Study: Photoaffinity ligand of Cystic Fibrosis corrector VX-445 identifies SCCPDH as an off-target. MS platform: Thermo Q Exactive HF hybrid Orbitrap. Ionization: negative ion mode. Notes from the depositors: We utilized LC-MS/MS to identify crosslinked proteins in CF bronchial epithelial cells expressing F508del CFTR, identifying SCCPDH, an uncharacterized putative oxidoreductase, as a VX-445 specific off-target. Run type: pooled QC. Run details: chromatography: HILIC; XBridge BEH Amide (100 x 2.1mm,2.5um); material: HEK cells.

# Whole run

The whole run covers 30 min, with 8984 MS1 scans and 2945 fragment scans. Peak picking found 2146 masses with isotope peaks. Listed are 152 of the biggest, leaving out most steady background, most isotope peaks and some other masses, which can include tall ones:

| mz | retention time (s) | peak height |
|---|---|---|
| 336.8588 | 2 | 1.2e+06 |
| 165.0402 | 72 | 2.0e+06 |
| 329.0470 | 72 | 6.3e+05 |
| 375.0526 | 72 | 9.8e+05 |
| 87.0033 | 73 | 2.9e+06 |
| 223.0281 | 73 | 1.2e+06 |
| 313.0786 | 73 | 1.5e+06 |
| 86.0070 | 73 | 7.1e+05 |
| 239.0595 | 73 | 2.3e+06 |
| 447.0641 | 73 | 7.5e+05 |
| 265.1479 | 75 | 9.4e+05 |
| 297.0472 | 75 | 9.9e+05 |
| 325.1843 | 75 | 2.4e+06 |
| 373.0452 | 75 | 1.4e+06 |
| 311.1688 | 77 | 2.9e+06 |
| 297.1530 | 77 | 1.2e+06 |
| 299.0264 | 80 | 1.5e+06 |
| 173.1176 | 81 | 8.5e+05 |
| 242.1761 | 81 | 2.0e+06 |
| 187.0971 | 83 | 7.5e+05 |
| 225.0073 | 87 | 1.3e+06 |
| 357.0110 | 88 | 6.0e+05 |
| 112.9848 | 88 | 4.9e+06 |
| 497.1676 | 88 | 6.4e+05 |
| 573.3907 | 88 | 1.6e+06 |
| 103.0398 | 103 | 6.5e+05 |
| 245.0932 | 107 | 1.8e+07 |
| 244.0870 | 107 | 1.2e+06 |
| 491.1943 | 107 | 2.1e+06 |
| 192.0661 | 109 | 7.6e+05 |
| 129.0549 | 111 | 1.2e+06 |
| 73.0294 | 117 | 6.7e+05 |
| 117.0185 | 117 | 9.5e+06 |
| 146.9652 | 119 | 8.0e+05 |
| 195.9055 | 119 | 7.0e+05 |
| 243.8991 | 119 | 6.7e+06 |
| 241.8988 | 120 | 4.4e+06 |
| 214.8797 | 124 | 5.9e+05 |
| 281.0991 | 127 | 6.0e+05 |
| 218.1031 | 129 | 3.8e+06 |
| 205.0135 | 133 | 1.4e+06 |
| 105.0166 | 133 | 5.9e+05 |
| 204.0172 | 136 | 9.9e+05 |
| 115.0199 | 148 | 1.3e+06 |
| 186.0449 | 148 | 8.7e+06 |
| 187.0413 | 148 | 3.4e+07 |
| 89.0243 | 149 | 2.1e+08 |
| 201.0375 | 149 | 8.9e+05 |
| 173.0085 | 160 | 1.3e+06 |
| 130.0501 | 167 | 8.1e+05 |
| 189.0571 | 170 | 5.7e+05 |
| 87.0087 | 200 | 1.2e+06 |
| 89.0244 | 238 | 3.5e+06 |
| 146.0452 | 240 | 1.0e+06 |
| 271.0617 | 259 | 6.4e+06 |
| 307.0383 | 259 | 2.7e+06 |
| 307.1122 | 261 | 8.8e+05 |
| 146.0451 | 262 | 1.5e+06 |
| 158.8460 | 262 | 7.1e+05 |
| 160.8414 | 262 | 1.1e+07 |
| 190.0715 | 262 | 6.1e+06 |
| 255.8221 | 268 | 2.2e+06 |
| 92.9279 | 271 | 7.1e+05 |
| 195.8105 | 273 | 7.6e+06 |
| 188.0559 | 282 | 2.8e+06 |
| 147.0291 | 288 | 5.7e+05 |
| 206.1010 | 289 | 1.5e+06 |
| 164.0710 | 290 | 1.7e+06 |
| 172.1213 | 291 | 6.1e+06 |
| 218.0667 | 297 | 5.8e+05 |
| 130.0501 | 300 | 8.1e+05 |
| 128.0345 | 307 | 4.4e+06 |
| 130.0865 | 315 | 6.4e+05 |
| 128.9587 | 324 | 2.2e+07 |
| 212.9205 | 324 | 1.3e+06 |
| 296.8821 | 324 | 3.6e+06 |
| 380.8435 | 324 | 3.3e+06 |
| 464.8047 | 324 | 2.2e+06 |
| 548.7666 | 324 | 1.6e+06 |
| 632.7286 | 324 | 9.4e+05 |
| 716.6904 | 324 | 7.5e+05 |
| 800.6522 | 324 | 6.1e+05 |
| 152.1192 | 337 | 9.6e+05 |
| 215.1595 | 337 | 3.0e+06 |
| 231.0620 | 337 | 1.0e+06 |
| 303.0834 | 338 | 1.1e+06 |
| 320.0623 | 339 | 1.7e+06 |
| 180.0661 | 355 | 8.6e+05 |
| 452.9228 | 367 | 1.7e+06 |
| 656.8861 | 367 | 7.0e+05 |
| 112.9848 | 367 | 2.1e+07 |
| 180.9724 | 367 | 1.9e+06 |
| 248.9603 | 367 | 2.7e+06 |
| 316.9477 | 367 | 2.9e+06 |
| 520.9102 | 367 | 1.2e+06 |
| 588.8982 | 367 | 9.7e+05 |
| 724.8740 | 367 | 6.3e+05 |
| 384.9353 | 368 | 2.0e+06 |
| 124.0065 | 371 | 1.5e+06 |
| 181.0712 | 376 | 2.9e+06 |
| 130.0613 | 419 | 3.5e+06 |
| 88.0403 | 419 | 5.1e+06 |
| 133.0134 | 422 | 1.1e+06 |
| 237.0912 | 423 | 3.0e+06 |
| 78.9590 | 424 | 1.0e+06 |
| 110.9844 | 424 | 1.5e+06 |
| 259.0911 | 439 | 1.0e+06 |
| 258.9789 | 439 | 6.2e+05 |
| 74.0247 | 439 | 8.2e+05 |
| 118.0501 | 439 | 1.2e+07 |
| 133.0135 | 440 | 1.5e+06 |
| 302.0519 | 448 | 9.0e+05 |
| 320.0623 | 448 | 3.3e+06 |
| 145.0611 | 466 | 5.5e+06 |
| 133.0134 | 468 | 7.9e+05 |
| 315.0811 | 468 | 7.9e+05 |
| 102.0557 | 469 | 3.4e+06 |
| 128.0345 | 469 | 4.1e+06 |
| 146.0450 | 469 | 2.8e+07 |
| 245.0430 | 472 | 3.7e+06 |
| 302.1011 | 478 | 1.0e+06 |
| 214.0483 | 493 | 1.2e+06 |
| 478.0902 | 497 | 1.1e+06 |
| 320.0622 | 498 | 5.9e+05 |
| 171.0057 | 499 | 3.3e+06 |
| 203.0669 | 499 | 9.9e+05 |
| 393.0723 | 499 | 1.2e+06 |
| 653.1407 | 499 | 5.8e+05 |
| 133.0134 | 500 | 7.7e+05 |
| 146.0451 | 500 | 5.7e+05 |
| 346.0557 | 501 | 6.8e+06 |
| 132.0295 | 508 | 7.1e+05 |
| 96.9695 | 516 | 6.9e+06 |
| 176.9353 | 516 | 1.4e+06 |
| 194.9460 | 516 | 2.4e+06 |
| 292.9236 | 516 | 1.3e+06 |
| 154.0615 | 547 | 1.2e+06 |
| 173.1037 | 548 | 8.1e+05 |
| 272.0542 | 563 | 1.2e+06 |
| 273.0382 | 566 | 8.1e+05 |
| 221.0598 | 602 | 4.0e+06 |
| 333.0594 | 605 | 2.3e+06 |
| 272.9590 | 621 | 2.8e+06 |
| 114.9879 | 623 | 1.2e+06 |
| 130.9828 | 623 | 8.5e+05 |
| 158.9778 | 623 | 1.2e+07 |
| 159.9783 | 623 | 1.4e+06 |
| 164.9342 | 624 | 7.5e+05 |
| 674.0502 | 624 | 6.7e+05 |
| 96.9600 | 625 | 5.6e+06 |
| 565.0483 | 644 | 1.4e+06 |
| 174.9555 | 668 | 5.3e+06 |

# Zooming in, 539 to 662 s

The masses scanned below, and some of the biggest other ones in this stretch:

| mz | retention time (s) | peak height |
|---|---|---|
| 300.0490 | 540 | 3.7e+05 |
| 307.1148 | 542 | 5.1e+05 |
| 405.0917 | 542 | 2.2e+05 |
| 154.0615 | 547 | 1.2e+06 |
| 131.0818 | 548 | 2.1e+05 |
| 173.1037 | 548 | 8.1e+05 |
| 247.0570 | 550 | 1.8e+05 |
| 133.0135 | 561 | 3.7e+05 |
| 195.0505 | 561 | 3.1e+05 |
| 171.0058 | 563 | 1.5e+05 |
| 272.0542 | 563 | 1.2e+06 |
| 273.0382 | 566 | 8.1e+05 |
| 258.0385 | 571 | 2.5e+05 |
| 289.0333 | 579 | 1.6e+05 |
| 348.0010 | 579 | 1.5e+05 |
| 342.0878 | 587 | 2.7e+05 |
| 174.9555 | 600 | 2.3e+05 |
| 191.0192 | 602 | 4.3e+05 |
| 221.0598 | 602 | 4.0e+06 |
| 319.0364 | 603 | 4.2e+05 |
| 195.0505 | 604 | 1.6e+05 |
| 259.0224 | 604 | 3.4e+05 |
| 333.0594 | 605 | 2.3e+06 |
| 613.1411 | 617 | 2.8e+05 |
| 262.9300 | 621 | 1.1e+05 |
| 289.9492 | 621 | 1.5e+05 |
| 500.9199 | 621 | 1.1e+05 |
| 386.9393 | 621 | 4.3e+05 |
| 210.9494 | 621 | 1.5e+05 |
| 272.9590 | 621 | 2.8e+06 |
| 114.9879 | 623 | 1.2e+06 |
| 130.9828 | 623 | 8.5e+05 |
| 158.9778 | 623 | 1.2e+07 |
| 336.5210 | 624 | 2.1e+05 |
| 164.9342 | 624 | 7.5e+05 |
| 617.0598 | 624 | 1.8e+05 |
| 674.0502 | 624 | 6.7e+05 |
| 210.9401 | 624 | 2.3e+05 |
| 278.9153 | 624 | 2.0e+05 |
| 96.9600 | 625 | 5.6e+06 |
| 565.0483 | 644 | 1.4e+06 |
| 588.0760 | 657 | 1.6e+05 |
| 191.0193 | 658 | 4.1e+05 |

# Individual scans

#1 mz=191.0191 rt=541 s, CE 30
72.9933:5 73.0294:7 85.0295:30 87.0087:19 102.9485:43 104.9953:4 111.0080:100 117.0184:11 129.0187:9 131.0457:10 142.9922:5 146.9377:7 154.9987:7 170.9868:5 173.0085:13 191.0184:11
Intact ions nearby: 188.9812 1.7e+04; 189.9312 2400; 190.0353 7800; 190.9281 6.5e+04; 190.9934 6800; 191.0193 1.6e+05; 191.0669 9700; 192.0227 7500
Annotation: Fragment formulas: 173.0085 C6H5O6-, 111.0080 C5H3O3-, 87.0087 C3H3O3-, 85.0295 C4H5O2-. Likely Citric acid, O=C(O)CC(O)(CC(=O)O)C(=O)O (C6H8O7, [M-H]-). (p = 0.87). Class: Carboxylic acids and derivatives.
Structure candidates for C6H8O7 [M-H]-, most likely first: 87% Citric acid, O=C(O)CC(O)(CC(=O)O)C(=O)O | 13% something else

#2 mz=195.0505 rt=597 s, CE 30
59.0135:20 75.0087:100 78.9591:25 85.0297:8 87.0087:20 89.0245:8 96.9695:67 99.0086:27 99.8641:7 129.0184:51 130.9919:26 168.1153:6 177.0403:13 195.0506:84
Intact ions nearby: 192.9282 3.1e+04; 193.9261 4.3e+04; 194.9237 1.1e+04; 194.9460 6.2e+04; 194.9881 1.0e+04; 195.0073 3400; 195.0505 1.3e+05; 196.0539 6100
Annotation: Peaks explained: 129.0184 C5H5O4-, 75.0087 C2H3O3-. [M-H]- of C6H12O7; a weak lead is Gluconic acid, O=C(O)C(O)C(O)C(O)C(O)CO or something close to it. (p = 0.69). Class: Organooxygen compounds.
Structure candidates for C6H12O7 [M-H]-, most likely first: 32% Gluconic acid, O=C(O)C(O)C(O)C(O)C(O)CO | 8% [O-][O+]=CC(O)C(O)C(O)C(O)CO | 60% something else

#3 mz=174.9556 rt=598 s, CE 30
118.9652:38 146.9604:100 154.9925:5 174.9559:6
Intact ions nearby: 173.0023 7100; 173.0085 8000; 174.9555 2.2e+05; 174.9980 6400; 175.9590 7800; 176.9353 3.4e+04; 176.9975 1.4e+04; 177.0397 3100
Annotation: Likely inorganic or metal-containing ion. (p = 0.80)

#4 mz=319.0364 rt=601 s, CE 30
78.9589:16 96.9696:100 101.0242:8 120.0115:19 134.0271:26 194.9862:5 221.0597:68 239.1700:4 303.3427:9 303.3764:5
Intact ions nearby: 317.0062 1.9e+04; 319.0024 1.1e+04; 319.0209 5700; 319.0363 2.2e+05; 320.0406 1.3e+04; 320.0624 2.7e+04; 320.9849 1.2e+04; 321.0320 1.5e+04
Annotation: Ranked ion formulas (unconfirmed): C7H16N2O8PS-, score 0.41. Neutral losses: H3PO4 to 221.0597.

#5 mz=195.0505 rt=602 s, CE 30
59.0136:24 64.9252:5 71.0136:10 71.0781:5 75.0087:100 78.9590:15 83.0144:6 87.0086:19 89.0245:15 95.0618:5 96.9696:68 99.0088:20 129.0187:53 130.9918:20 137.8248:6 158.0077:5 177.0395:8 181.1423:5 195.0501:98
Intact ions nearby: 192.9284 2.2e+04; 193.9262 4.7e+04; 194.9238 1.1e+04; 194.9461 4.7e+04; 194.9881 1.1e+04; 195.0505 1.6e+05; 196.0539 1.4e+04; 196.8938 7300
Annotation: Assigned ions: 129.0187 C5H5O4-, 75.0087 C2H3O3-. [M-H]- of C6H12O7; a weak lead is Gluconic acid, O=C(O)C(O)C(O)C(O)C(O)CO or something close to it. (p = 0.69). Class: Organooxygen compounds.
Structure candidates for C6H12O7 [M-H]-, most likely first: 32% Gluconic acid, O=C(O)C(O)C(O)C(O)C(O)CO | 8% [O-][O+]=CC(O)C(O)C(O)C(O)CO | 60% something else

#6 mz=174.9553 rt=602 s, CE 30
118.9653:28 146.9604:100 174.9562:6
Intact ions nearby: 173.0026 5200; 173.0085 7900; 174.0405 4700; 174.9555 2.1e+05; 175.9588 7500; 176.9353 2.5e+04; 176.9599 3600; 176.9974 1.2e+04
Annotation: Likely inorganic or metal-containing ion. A better scan would help confirm this. (p = 0.78)

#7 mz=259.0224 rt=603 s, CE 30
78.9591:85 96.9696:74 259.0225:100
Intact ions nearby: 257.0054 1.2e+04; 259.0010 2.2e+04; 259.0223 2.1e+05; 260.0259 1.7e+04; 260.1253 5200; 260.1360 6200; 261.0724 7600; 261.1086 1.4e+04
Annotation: Assigned ions: 96.9696 H2O4P-, 78.9591 O3P-. [M-H]- of C6H13O9P; best candidate, uncertain: fructose 1-phosphate, O=C(COP(=O)(O)O)C(O)C(O)C(O)CO. (p = 0.62) Class: Organooxygen compounds.

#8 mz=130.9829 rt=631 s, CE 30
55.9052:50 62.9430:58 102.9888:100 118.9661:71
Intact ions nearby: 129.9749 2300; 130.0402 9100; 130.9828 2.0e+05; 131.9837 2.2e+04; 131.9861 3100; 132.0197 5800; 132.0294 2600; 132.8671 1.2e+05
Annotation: Likely inorganic or metal-containing ion. (p = 0.65)

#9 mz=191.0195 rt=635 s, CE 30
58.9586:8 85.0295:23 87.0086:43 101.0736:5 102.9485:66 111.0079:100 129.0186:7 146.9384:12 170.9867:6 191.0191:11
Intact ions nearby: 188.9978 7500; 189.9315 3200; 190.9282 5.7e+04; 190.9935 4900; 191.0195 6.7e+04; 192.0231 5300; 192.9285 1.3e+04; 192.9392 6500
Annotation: Fragment formulas: 129.0186 C5H5O4-, 111.0079 C5H3O3-, 87.0086 C3H3O3-, 85.0295 C4H5O2-. Level 2: Citric acid | C6H8O7 | [M-H]- | O=C(O)CC(O)(CC(=O)O)C(=O)O. Class: Organic acids and derivatives / Carboxylic acids and derivatives.

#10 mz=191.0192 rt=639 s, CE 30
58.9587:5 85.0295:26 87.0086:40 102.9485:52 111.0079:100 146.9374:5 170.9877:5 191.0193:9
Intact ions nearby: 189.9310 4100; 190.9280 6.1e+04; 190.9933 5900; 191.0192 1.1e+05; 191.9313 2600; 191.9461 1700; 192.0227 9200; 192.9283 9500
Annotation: Fragment formulas: 111.0079 C5H3O3-, 87.0086 C3H3O3-, 85.0295 C4H5O2-. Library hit: Citric acid; C6H8O7; [M-H]-; O=C(O)CC(O)(CC(=O)O)C(=O)O. Stereochemistry is not determined. Class: Carboxylic acids and derivatives.

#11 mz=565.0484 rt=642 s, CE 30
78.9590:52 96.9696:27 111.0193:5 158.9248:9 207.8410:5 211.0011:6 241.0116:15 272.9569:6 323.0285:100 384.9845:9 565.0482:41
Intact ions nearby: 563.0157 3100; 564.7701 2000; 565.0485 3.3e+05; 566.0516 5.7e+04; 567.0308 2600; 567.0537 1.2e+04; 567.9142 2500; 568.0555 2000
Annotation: Diagnostic: 96.9696 dihydrogen phosphate, 78.9590 metaphosphate. Neutral formula C15H24N2O17P2 ([M-H]-); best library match Uridine diphosphate glucose, SMILES O=c1ccn(C2OC(COP(=O)(O)OP(=O)(O)OC3OC(CO)C(O)C(O)C3O)C(O)C2O)c(=O)[nH]1. Isomers are not excluded. Compound class: Nucleosides, nucleotides, and analogues > Pyrimidine nucleotides.

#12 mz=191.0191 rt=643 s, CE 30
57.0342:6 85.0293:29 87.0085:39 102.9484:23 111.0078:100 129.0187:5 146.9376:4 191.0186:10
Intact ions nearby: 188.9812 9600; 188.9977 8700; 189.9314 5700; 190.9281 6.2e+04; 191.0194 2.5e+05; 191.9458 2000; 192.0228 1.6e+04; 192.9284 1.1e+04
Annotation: Assigned product ions: 111.0078 C5H3O3-, 87.0085 C3H3O3-. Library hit: Citric acid; C6H8O7; [M-H]-; O=C(O)CC(O)(CC(=O)O)C(=O)O. Belongs to Organic acids and derivatives > Carboxylic acids and derivatives.

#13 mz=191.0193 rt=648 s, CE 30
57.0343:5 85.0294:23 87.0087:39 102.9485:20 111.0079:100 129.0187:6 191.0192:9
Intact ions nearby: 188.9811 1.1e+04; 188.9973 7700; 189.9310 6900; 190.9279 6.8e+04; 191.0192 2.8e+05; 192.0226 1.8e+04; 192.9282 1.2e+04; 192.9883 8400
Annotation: Assigned product ions: 111.0079 C5H3O3-, 87.0087 C3H3O3-, 85.0294 C4H5O2-. Putatively Citric acid (C6H8O7, [M-H]-): OC(=O)CC(O)(CC(=O)O)C(=O)O. Compound class: Organic acids and derivatives > Carboxylic acids and derivatives.

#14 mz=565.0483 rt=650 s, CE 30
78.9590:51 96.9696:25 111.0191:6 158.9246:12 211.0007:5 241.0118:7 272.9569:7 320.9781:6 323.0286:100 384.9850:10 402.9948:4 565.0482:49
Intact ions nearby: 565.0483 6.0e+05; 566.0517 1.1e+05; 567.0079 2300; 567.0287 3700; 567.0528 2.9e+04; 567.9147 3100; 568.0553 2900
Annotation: Marker ions: 96.9696 dihydrogen phosphate, 78.9590 metaphosphate. Neutral formula C15H24N2O17P2 ([M-H]-); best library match Uridine diphosphate glucose, SMILES O=c1ccn(C2OC(COP(=O)(O)OP(=O)(O)OC3OC(CO)C(O)C(O)C3O)C(O)C2O)c(=O)[nH]1. Regioisomers cannot be ruled out by MS2. Belongs to Nucleosides, nucleotides, and analogues > Pyrimidine nucleotides.

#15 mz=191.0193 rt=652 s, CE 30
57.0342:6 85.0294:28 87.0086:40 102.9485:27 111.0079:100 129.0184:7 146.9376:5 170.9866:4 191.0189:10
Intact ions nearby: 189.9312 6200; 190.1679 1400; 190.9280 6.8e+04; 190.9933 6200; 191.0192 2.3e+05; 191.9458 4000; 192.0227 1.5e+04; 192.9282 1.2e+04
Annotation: Assigned product ions: 129.0184 C5H5O4-, 111.0079 C5H3O3-, 87.0086 C3H3O3-, 85.0294 C4H5O2-. Putatively Citric acid (C6H8O7, [M-H]-): O=C(O)CC(O)(CC(=O)O)C(=O)O. Belongs to Organic acids and derivatives / Carboxylic acids and derivatives.

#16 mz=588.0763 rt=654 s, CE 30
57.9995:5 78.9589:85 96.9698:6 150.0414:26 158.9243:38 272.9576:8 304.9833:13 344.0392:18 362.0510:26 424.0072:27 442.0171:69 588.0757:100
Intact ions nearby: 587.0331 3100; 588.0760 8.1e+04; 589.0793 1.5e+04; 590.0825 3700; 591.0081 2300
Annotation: Neutral formula C16H25N5O15P2 ([M-H]-); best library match GDP-L-fucose, SMILES n1c(N)[nH]c(=O)c2ncn(C3OC(COP(=O)(O)OP(=O)(O)OC4OC(C)C(O)C(O)C4O)C(O)C3O)c12. A positional isomer or stereoisomer could give the same spectrum. Compound class: Purine nucleotides.

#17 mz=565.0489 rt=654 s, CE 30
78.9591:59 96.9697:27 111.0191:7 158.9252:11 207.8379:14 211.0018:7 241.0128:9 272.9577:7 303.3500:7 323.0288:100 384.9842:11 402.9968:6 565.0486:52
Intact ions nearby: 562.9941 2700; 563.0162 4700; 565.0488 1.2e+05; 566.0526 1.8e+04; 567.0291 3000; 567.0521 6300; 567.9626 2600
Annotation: Characteristic ions: 96.9697 dihydrogen phosphate, 78.9591 metaphosphate. Putatively Uridine diphosphate glucose (C15H24N2O17P2, [M-H]-): O=c1ccn(C2OC(COP(=O)(O)OP(=O)(O)OC3OC(CO)C(O)C(O)C3O)C(O)C2O)c(=O)[nH]1 No standard was run, so an isomer is possible. Belongs to Nucleosides, nucleotides, and analogues / Pyrimidine nucleotides.

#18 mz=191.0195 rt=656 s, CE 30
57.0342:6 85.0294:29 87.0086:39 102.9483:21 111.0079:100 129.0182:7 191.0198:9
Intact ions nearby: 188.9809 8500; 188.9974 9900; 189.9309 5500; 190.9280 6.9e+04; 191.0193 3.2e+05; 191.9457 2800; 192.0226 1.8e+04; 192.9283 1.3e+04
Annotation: Peaks explained: 111.0079 C5H3O3-, 87.0086 C3H3O3-. Neutral formula C6H8O7 ([M-H]-); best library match Citric acid, SMILES O=C(O)CC(O)(CC(=O)O)C(=O)O. Compound class: Organic acids and derivatives > Carboxylic acids and derivatives.

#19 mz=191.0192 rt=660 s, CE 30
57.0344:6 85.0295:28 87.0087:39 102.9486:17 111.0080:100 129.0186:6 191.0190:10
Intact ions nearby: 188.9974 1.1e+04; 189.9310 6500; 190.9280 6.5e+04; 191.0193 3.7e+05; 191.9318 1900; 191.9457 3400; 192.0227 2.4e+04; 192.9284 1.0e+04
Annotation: [M-H]-, C6H8O7, O=C(O)CC(O)(CC(=O)O)C(=O)O, Citric acid [level 2] No standard was run, so an isomer is possible. Class: Organic acids and derivatives / Carboxylic acids and derivatives.

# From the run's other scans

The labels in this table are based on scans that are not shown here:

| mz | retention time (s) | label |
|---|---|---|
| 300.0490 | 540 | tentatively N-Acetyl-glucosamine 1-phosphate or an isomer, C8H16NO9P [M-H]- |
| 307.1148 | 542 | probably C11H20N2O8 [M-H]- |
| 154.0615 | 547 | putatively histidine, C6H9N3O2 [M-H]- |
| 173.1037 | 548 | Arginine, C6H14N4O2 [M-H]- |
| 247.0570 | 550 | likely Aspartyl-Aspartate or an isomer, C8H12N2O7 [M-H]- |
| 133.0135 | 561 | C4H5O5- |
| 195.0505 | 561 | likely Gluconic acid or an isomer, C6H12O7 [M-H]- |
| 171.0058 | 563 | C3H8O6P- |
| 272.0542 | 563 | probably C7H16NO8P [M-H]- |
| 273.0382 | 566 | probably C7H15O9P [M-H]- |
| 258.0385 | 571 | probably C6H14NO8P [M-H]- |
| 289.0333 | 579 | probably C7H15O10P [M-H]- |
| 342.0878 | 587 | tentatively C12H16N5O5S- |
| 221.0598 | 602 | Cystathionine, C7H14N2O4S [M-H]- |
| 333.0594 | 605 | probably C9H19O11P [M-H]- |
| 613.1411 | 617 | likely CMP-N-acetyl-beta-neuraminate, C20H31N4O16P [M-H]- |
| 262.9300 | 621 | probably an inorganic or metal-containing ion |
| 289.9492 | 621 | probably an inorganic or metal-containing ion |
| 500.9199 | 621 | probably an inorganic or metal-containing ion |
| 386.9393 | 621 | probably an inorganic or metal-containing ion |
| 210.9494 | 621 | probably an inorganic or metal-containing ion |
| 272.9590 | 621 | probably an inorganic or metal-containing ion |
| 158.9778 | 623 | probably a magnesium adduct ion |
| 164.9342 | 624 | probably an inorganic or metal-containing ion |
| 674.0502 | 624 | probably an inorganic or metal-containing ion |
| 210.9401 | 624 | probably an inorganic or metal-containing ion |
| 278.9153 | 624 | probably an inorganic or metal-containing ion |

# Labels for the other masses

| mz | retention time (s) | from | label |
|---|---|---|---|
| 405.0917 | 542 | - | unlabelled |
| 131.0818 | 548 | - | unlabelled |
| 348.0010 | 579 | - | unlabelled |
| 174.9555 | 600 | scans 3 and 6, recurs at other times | probably an inorganic or metal-containing ion (perhaps background, or a peak's tail) |
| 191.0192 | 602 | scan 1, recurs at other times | likely Citric acid, C6H8O7 [M-H]- (perhaps background, or a peak's tail) |
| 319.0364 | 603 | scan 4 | unlabelled |
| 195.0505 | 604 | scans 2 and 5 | tentatively Gluconic acid or an isomer, C6H12O7 [M-H]- |
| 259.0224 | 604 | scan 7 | tentatively fructose 1-phosphate, C6H13O9P [M-H]- |
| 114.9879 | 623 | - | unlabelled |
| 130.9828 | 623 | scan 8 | probably an inorganic or metal-containing ion |
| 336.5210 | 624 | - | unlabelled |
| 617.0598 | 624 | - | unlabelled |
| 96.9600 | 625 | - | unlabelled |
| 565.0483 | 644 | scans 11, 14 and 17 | putatively Uridine diphosphate glucose or an isomer, C15H24N2O17P2 [M-H]- |
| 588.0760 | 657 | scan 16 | putatively GDP-L-fucose or an isomer, C16H25N5O15P2 [M-H]- |
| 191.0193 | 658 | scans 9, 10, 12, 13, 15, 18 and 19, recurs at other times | putatively Citric acid, C6H8O7 [M-H]- (perhaps background, or a peak's tail) |